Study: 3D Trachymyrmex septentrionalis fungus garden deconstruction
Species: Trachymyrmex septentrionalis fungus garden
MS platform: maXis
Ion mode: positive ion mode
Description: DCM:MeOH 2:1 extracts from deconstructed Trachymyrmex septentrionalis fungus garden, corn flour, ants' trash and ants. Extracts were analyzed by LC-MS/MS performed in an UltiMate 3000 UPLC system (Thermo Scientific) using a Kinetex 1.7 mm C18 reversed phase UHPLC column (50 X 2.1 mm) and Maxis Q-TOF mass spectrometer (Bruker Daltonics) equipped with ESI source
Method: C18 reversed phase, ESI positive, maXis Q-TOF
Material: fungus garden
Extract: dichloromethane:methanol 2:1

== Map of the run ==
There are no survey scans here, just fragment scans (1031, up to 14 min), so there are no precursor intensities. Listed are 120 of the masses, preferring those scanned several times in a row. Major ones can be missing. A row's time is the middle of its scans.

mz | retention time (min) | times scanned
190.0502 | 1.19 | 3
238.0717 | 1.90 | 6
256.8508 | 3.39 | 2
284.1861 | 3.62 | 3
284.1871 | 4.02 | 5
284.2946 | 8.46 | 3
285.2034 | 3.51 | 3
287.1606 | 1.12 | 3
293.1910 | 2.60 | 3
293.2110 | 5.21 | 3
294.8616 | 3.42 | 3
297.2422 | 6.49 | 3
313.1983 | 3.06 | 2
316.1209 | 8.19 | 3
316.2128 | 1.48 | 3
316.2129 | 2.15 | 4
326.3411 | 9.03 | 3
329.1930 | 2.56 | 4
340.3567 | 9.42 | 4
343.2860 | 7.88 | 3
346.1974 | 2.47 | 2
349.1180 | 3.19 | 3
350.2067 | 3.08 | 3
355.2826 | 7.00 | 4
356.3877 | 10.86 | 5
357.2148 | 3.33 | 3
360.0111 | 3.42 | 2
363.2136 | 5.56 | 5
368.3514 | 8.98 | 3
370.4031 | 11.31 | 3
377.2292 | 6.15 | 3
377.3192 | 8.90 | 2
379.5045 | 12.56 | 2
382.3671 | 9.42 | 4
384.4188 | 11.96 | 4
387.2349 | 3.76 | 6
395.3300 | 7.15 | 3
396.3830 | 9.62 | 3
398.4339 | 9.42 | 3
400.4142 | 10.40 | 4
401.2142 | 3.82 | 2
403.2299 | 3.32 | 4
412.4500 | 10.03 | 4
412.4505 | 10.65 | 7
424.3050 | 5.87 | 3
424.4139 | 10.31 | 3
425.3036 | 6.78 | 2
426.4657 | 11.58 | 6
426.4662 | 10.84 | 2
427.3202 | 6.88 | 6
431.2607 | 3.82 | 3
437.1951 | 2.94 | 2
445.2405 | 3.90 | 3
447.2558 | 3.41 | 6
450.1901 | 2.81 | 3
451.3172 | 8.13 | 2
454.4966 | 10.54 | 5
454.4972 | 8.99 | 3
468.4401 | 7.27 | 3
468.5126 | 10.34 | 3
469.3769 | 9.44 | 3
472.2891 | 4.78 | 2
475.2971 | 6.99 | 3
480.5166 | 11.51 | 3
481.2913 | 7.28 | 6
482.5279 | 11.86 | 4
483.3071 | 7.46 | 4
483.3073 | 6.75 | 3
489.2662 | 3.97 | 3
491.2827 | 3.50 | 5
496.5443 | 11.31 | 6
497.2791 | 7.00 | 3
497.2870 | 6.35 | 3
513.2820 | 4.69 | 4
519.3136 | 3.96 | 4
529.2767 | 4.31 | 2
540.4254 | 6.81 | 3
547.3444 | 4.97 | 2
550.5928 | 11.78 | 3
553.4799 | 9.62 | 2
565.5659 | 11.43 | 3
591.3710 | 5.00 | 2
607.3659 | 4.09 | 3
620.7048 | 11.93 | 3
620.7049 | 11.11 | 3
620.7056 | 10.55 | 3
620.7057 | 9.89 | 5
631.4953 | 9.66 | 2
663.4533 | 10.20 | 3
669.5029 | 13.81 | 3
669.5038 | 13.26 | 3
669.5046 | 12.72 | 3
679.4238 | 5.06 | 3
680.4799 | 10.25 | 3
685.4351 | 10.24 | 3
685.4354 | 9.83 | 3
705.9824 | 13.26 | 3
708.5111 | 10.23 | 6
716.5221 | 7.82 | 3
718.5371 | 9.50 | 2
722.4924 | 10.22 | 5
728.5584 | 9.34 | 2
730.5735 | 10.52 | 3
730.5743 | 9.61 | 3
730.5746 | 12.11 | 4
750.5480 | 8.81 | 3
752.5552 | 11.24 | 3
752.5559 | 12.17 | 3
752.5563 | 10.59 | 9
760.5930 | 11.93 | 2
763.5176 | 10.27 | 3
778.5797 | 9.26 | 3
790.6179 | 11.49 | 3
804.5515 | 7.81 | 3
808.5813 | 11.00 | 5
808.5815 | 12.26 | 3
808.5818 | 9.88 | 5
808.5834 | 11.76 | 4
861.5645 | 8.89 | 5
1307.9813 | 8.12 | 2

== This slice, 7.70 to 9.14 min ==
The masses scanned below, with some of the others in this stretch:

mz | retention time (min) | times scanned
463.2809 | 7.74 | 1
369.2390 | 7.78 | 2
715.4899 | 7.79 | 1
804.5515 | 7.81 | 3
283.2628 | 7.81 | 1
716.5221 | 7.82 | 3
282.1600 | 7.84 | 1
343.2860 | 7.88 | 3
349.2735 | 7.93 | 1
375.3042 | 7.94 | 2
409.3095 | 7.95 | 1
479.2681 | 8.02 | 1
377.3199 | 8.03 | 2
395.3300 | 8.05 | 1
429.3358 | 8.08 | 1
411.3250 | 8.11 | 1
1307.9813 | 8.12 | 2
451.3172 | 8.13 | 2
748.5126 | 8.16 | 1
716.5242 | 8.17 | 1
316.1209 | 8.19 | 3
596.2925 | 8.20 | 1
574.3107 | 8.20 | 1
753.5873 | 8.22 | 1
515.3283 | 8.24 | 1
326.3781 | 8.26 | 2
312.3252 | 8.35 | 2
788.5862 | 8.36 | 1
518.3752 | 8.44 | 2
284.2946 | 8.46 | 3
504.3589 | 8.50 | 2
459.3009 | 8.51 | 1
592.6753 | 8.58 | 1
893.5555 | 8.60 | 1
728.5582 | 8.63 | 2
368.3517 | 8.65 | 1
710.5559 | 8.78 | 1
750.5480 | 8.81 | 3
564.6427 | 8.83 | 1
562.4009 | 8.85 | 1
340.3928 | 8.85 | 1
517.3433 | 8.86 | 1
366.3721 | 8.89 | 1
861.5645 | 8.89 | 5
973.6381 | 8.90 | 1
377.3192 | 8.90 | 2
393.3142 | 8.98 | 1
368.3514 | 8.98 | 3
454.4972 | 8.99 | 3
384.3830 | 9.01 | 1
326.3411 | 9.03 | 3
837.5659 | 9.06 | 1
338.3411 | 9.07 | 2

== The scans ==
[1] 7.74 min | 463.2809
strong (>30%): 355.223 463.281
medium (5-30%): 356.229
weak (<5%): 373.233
C28H40NaO4+; most likely C28H40O4 as [M+Na]+. No structure assigned.
Peak formulas, by exact mass: m/z 355.223 C21H32NaO3+; m/z 463.281 C28H40NaO4+ precursor
Chance of each structure for C28H40O4 [M+Na]+: Jiangxienone, CC(C)C(C)C=CC(C)C1CCC2C(=CC(=O)OC3(C)CCC=CC3=O)C(=O)CCC21C (0.48); none of these (0.52)

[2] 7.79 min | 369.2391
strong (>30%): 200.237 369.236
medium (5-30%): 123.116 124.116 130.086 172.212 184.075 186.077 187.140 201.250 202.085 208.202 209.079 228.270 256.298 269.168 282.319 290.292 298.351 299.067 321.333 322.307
The ion is C22H34NaO3+. Another ion of the same compound would help confirm this.

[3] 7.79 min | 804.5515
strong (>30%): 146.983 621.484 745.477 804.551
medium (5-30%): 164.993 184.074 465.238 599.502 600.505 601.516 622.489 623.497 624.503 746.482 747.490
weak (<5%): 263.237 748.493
A weak lead: PC 36:4, C44H80NO8P, [M+Na]+.
Peak formulas, by exact mass: m/z 146.983 C2H5NaO4P+; m/z 164.993 C2H7NaO5P+; m/z 465.238 C23H39NaO6P+; m/z 745.477 C41H71NaO8P+ (loss of C3H9N); m/z 804.551 C44H80NNaO8P+ precursor

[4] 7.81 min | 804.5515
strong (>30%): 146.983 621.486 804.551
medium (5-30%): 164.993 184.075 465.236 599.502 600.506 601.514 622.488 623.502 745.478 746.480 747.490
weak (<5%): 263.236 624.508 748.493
A weak lead: PC 36:4, C44H80NO8P, [M+Na]+.
Peak formulas, by exact mass: m/z 146.983 C2H5NaO4P+; m/z 164.993 C2H7NaO5P+; m/z 745.478 C41H71NaO8P+ (loss of C3H9N); m/z 746.480 C40H70NNaO8P+ (loss of C4H10); m/z 804.551 C44H80NNaO8P+ precursor

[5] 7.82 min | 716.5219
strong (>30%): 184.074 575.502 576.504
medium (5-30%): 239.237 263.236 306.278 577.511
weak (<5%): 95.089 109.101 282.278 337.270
The ion is C39H75NO8P+. Likely class: Glycerophospholipids.
Peak formulas, by exact mass: m/z 184.074 C5H15NO4P+; m/z 239.237 C16H31O+; m/z 575.502 C37H67O4+

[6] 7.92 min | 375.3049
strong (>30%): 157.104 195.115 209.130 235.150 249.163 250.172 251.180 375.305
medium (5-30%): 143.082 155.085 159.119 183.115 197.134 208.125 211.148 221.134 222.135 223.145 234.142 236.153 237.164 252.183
Tentative composition C28H39+. Possibly formed in the source.

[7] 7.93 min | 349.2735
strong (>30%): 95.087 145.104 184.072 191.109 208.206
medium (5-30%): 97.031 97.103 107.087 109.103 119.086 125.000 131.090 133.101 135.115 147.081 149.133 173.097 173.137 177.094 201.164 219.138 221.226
By mass alone: 149.133 C11H17+, 133.101 C10H13+, 119.086 C9H11+, 107.087 C8H11+, 95.087 C7H11+. No formula scored well. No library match.

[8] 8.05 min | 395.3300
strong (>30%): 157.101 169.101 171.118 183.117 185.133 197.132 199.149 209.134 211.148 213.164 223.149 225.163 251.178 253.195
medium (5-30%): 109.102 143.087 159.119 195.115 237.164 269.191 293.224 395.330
The ion is C28H43O+. Likely class: Steroids and steroid derivatives.
Peak formulas, by exact mass: m/z 109.102 C8H13+; m/z 143.087 C11H11+; m/z 157.101 C12H13+; m/z 169.101 C13H13+; m/z 171.118 C13H15+; m/z 183.117 C14H15+; m/z 185.133 C14H17+; m/z 199.149 C15H19+; m/z 209.134 C16H17+; m/z 211.148 C16H19+; m/z 213.164 C16H21+; m/z 223.149 C17H19+; m/z 237.164 C18H21+; m/z 253.195 C19H25+; m/z 269.191 C19H25O+; m/z 395.330 C28H43O+ precursor
Chance of each structure: Cerevisterol, CC(C)C(C)C=CC(C)C1CCC2C3=CC(O)C4(O)CC(O)CCC4(C)C3CCC21C as [M+H-2H2O]+ (0.21); ergosta-5,7,22,24(28)-tetraen-3beta-ol, C=C(C=CC(C)C1CCC2C3=CC=C4CC(O)CCC4(C)C3CCC21C)C(C)C as [M+H]+ (0.14); 2beta,3beta,12alpha-trihydroxyergosta-7,22-diene, CC(C)C(C)C=CC(C)C1CCC2C3=CCC4CC(O)C(O)CC4(C)C3CC(O)C21C as [M+H-2H2O]+ (0.06); none of these (0.59)

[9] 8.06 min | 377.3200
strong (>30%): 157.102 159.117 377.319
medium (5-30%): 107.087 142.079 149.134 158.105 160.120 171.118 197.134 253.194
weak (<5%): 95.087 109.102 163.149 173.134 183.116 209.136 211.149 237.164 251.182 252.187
Tentative composition C28H41+.
Peak formulas, by exact mass: m/z 149.134 C11H17+; m/z 157.102 C12H13+; m/z 159.117 C12H15+; m/z 171.118 C13H15+; m/z 197.134 C15H17+; m/z 211.149 C16H19+; m/z 251.182 C19H23+; m/z 253.194 C19H25+; m/z 377.319 C28H41+ precursor

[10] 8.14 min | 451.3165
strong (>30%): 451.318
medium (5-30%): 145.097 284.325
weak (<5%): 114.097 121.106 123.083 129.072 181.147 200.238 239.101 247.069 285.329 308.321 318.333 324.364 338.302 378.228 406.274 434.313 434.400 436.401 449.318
The ion is C28H44NaO3+. Another ion of the same compound would help confirm this.

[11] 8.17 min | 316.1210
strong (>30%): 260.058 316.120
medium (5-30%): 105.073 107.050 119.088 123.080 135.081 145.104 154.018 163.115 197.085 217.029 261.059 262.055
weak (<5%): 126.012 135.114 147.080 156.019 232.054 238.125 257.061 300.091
[M+H]+ of C17H18ClN3O, probably Bumetrizole, Cc1cc(-n2nc3ccc(Cl)cc3n2)c(O)c(C(C)(C)C)c1. Likely class: Azoles.
Peak formulas, by exact mass: m/z 107.050 C7H7O+; m/z 126.012 C6H5ClN+; m/z 135.081 C9H11O+; m/z 154.018 C6H5ClN3+; m/z 197.085 C10H14ClN2+; m/z 232.054 C13H11ClNO+ (loss of C4H8N2); m/z 238.125 C16H16NO+ (loss of CH3ClN2); m/z 260.058 C13H11ClN3O+ (loss of C4H8); m/z 300.091 C16H15ClN3O+ (loss of CH4); m/z 316.120 C17H19ClN3O+ precursor
Chance of each structure for C17H18ClN3O [M+H]+: Bumetrizole, Cc1cc(-n2nc3ccc(Cl)cc3n2)c(O)c(C(C)(C)C)c1 (0.87); none of these (0.13)

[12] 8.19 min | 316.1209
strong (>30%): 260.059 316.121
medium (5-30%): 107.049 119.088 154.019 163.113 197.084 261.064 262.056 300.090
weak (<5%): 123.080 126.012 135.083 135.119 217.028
[M+H]+ of C17H18ClN3O, probably Bumetrizole, Cc1cc(-n2nc3ccc(Cl)cc3n2)c(O)c(C(C)(C)C)c1. Likely class: Azoles.
Peak formulas, by exact mass: m/z 107.049 C7H7O+; m/z 154.019 C8H7ClO+•; m/z 163.113 C11H15O+; m/z 197.084 C10H14ClN2+; m/z 260.059 C13H11ClN3O+ (loss of C4H8); m/z 300.090 C16H15ClN3O+ (loss of CH4); m/z 316.121 C17H19ClN3O+ precursor
Chance of each structure for C17H18ClN3O [M+H]+: Bumetrizole, Cc1cc(-n2nc3ccc(Cl)cc3n2)c(O)c(C(C)(C)C)c1 (0.89); none of these (0.11)

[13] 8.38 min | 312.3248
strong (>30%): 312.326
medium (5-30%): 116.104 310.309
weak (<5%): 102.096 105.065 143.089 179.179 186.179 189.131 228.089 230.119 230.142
Tentative composition C20H42NO+.

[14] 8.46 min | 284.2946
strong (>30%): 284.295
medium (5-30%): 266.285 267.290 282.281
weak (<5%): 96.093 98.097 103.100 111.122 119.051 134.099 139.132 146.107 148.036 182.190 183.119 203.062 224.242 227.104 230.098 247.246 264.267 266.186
C18H38NO+; most likely C18H37NO as [M+H]+. No structure assigned.

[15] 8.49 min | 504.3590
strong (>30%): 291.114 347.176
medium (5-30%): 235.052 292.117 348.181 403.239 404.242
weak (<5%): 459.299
Tentatively bis(2,4-ditert-butylphenyl) ethyl phosphite, CCOP(Oc1ccc(C(C)(C)C)cc1C(C)(C)C)Oc1ccc(C(C)(C)C)cc1C(C)(C)C (C30H47O3P, [M+NH4]+). This scan alone may not settle the call.
Peak formulas, by exact mass: m/z 235.052 C12H12O3P+; m/z 291.114 C16H20O3P+; m/z 347.176 C20H28O3P+; m/z 403.239 C24H36O3P+
Chance of each structure for C30H47O3P [M+NH4]+: bis(2,4-ditert-butylphenyl) ethyl phosphite, CCOP(Oc1ccc(C(C)(C)C)cc1C(C)(C)C)Oc1ccc(C(C)(C)C)cc1C(C)(C)C (0.57); none of these (0.43)

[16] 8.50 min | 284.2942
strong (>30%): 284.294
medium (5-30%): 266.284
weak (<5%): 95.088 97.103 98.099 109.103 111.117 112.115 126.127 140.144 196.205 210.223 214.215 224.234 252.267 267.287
C18H38NO+; most likely C18H37NO as [M+H]+. No structure assigned.
Peak formulas, by exact mass: m/z 97.103 C7H13+; m/z 111.117 C8H15+; m/z 126.127 C8H16N+; m/z 210.223 C14H28N+ (loss of C4H10O); m/z 266.284 C18H36N+ (loss of H2O); m/z 284.294 C18H38NO+ precursor
Chance of each structure for C18H37NO [M+H]+: N-octadecylidenehydroxylamine, CCCCCCCCCCCCCCCCCC=NO (0.32); N-octadecan-2-ylidenehydroxylamine, CCCCCCCCCCCCCCCCC(C)=NO (0.13); none of these (0.55)

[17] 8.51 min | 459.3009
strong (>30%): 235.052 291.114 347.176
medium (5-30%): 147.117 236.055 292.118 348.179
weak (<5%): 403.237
C28H44O3P+; most likely C28H43O3P as [M+H]+. No structure assigned. Likely class: Benzene and substituted derivatives.
Peak formulas, by exact mass: m/z 147.117 C11H15+; m/z 235.052 C12H12O3P+; m/z 291.114 C16H20O3P+; m/z 347.176 C20H28O3P+
Chance of each structure for C28H43O3P [M+H]+: bis(2,4-ditert-butylphenyl) hydrogen phosphite, CC(C)(C)c1ccc(OP(O)Oc2ccc(C(C)(C)C)cc2C(C)(C)C)c(C(C)(C)C)c1 (0.49); bis(3,5-ditert-butylphenyl) hydrogen phosphite, CC(C)(C)c1cc(OP(O)Oc2cc(C(C)(C)C)cc(C(C)(C)C)c2)cc(C(C)(C)C)c1 (0.03); bis(3,4-ditert-butylphenyl) hydrogen phosphite, CC(C)(C)c1ccc(OP(O)Oc2ccc(C(C)(C)C)c(C(C)(C)C)c2)cc1C(C)(C)C (0.03); none of these (0.45)

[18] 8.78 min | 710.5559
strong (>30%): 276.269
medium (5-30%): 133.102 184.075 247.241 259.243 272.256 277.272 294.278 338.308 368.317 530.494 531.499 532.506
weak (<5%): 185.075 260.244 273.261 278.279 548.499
The ion is C41H76NO8+. Likely class: Sphingolipids.
Peak formulas, by exact mass: m/z 133.102 C10H13+; m/z 184.075 C12H10NO+; m/z 259.243 C19H31+; m/z 276.269 C19H34N+; m/z 338.308 C21H40NO2+; m/z 368.317 C22H42NO3+; m/z 530.494 C35H64NO2+; m/z 531.499 C32H67O5+

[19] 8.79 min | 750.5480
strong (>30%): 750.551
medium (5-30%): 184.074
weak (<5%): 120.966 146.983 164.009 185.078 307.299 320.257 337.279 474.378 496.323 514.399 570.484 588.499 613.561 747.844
Precursor loses C6H10O5 to 588.499, C6H12O6 to 570.484. No formula scored well. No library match.

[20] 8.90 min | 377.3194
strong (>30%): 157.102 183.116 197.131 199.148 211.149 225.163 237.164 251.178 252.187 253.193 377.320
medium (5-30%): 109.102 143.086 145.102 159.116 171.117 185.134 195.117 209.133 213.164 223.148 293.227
Tentative composition C28H41+.
Peak formulas, by exact mass: m/z 109.102 C8H13+; m/z 143.086 C11H11+; m/z 145.102 C11H13+; m/z 157.102 C12H13+; m/z 171.117 C13H15+; m/z 185.134 C14H17+; m/z 195.117 C15H15+; m/z 199.148 C15H19+; m/z 209.133 C16H17+; m/z 211.149 C16H19+; m/z 213.164 C16H21+; m/z 223.148 C17H19+; m/z 225.163 C17H21+; m/z 237.164 C18H21+; m/z 252.187 C19H24+•; m/z 293.227 C22H29+ (loss of C6H12); m/z 377.320 C28H41+ precursor
Chance of each structure: CC(C)C(C)C=CC(C)C1CC=C2C3=C(CCC21C)C1(C)CCC(O)CC1=CC3 as [M+H-H2O]+ (0.08); CC(C)C(C)C=CC(C)C1CCC2C3=CC=C4C=CCCC4(C)C3=CCC21C as [M+H]+ (0.07); none of these (0.85)

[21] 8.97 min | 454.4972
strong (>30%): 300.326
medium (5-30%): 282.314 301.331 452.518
Tentative composition C30H64NO+.
Peak formulas, by exact mass: m/z 300.326 C19H42NO+

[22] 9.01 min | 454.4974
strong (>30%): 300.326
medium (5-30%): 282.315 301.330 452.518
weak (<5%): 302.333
Tentative composition C30H64NO+.
Peak formulas, by exact mass: m/z 282.315 C19H40N+; m/z 300.326 C19H42NO+

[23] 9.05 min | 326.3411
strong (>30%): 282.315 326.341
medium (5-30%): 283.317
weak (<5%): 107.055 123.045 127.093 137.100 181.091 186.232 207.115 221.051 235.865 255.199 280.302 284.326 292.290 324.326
Tentative composition C21H44NO+. This scan alone may not settle the call.
Peak formulas, by exact mass: m/z 280.302 C19H38N+ (loss of C2H6O); m/z 282.315 C19H40N+ (loss of C2H4O); m/z 326.341 C21H44NO+ precursor

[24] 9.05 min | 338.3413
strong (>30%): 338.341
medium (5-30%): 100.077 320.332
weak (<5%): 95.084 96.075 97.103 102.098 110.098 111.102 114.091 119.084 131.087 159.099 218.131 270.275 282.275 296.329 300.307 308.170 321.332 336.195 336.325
The ion is C22H44NO+.

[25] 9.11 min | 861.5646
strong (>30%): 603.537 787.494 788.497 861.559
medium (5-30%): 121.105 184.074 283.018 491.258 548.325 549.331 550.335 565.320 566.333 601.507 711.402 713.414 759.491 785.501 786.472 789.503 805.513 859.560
No formula scored well. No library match.

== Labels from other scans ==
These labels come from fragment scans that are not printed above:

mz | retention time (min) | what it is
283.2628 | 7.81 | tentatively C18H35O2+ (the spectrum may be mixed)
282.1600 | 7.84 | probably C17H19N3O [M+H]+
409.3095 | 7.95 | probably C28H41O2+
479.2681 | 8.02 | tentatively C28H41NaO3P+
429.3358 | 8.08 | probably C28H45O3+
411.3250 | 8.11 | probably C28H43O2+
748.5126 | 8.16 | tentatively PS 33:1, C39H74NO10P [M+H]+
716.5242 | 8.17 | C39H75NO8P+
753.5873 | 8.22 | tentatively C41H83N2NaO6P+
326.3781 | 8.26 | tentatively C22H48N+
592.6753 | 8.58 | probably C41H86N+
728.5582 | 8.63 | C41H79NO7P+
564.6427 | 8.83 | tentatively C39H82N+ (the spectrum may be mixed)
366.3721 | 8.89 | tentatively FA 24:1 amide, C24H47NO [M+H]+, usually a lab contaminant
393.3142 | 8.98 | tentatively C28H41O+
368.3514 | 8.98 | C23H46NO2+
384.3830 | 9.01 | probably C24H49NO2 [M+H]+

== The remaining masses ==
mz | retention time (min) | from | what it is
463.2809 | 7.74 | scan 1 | probably C28H40O4 [M+Na]+
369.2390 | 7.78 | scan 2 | probably C22H34NaO3+
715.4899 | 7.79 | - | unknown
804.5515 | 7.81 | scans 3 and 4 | tentatively PC 36:4, C44H80NO8P [M+Na]+
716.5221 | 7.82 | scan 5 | C39H75NO8P+
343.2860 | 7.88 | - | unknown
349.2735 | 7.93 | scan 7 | unknown
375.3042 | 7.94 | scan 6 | tentatively C28H39+
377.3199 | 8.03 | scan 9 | tentatively C28H41+
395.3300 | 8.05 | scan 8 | C28H43O+
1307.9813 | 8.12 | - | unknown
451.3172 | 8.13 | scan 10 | probably C28H44NaO3+
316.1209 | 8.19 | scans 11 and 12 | likely Bumetrizole, C17H18ClN3O [M+H]+, usually a lab contaminant
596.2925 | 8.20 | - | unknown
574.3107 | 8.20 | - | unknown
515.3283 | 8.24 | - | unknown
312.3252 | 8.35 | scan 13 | tentatively C20H42NO+
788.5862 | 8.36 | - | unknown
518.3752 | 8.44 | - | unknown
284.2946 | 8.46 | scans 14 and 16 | probably C18H37NO [M+H]+
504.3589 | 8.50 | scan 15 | tentatively bis(2,4-ditert-butylphenyl) ethyl phosphite, C30H47O3P [M+NH4]+, usually a lab contaminant
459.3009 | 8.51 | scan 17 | probably C28H43O3P [M+H]+
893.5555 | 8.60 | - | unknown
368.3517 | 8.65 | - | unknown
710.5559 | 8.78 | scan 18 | C41H76NO8+
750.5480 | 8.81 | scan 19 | unknown
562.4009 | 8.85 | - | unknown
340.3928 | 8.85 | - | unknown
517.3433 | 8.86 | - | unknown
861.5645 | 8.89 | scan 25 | unknown
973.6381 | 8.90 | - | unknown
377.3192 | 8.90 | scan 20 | tentatively C28H41+
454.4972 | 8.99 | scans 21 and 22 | tentatively C30H64NO+
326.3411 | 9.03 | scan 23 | tentatively C21H44NO+
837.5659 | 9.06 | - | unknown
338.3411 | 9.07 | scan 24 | probably C22H44NO+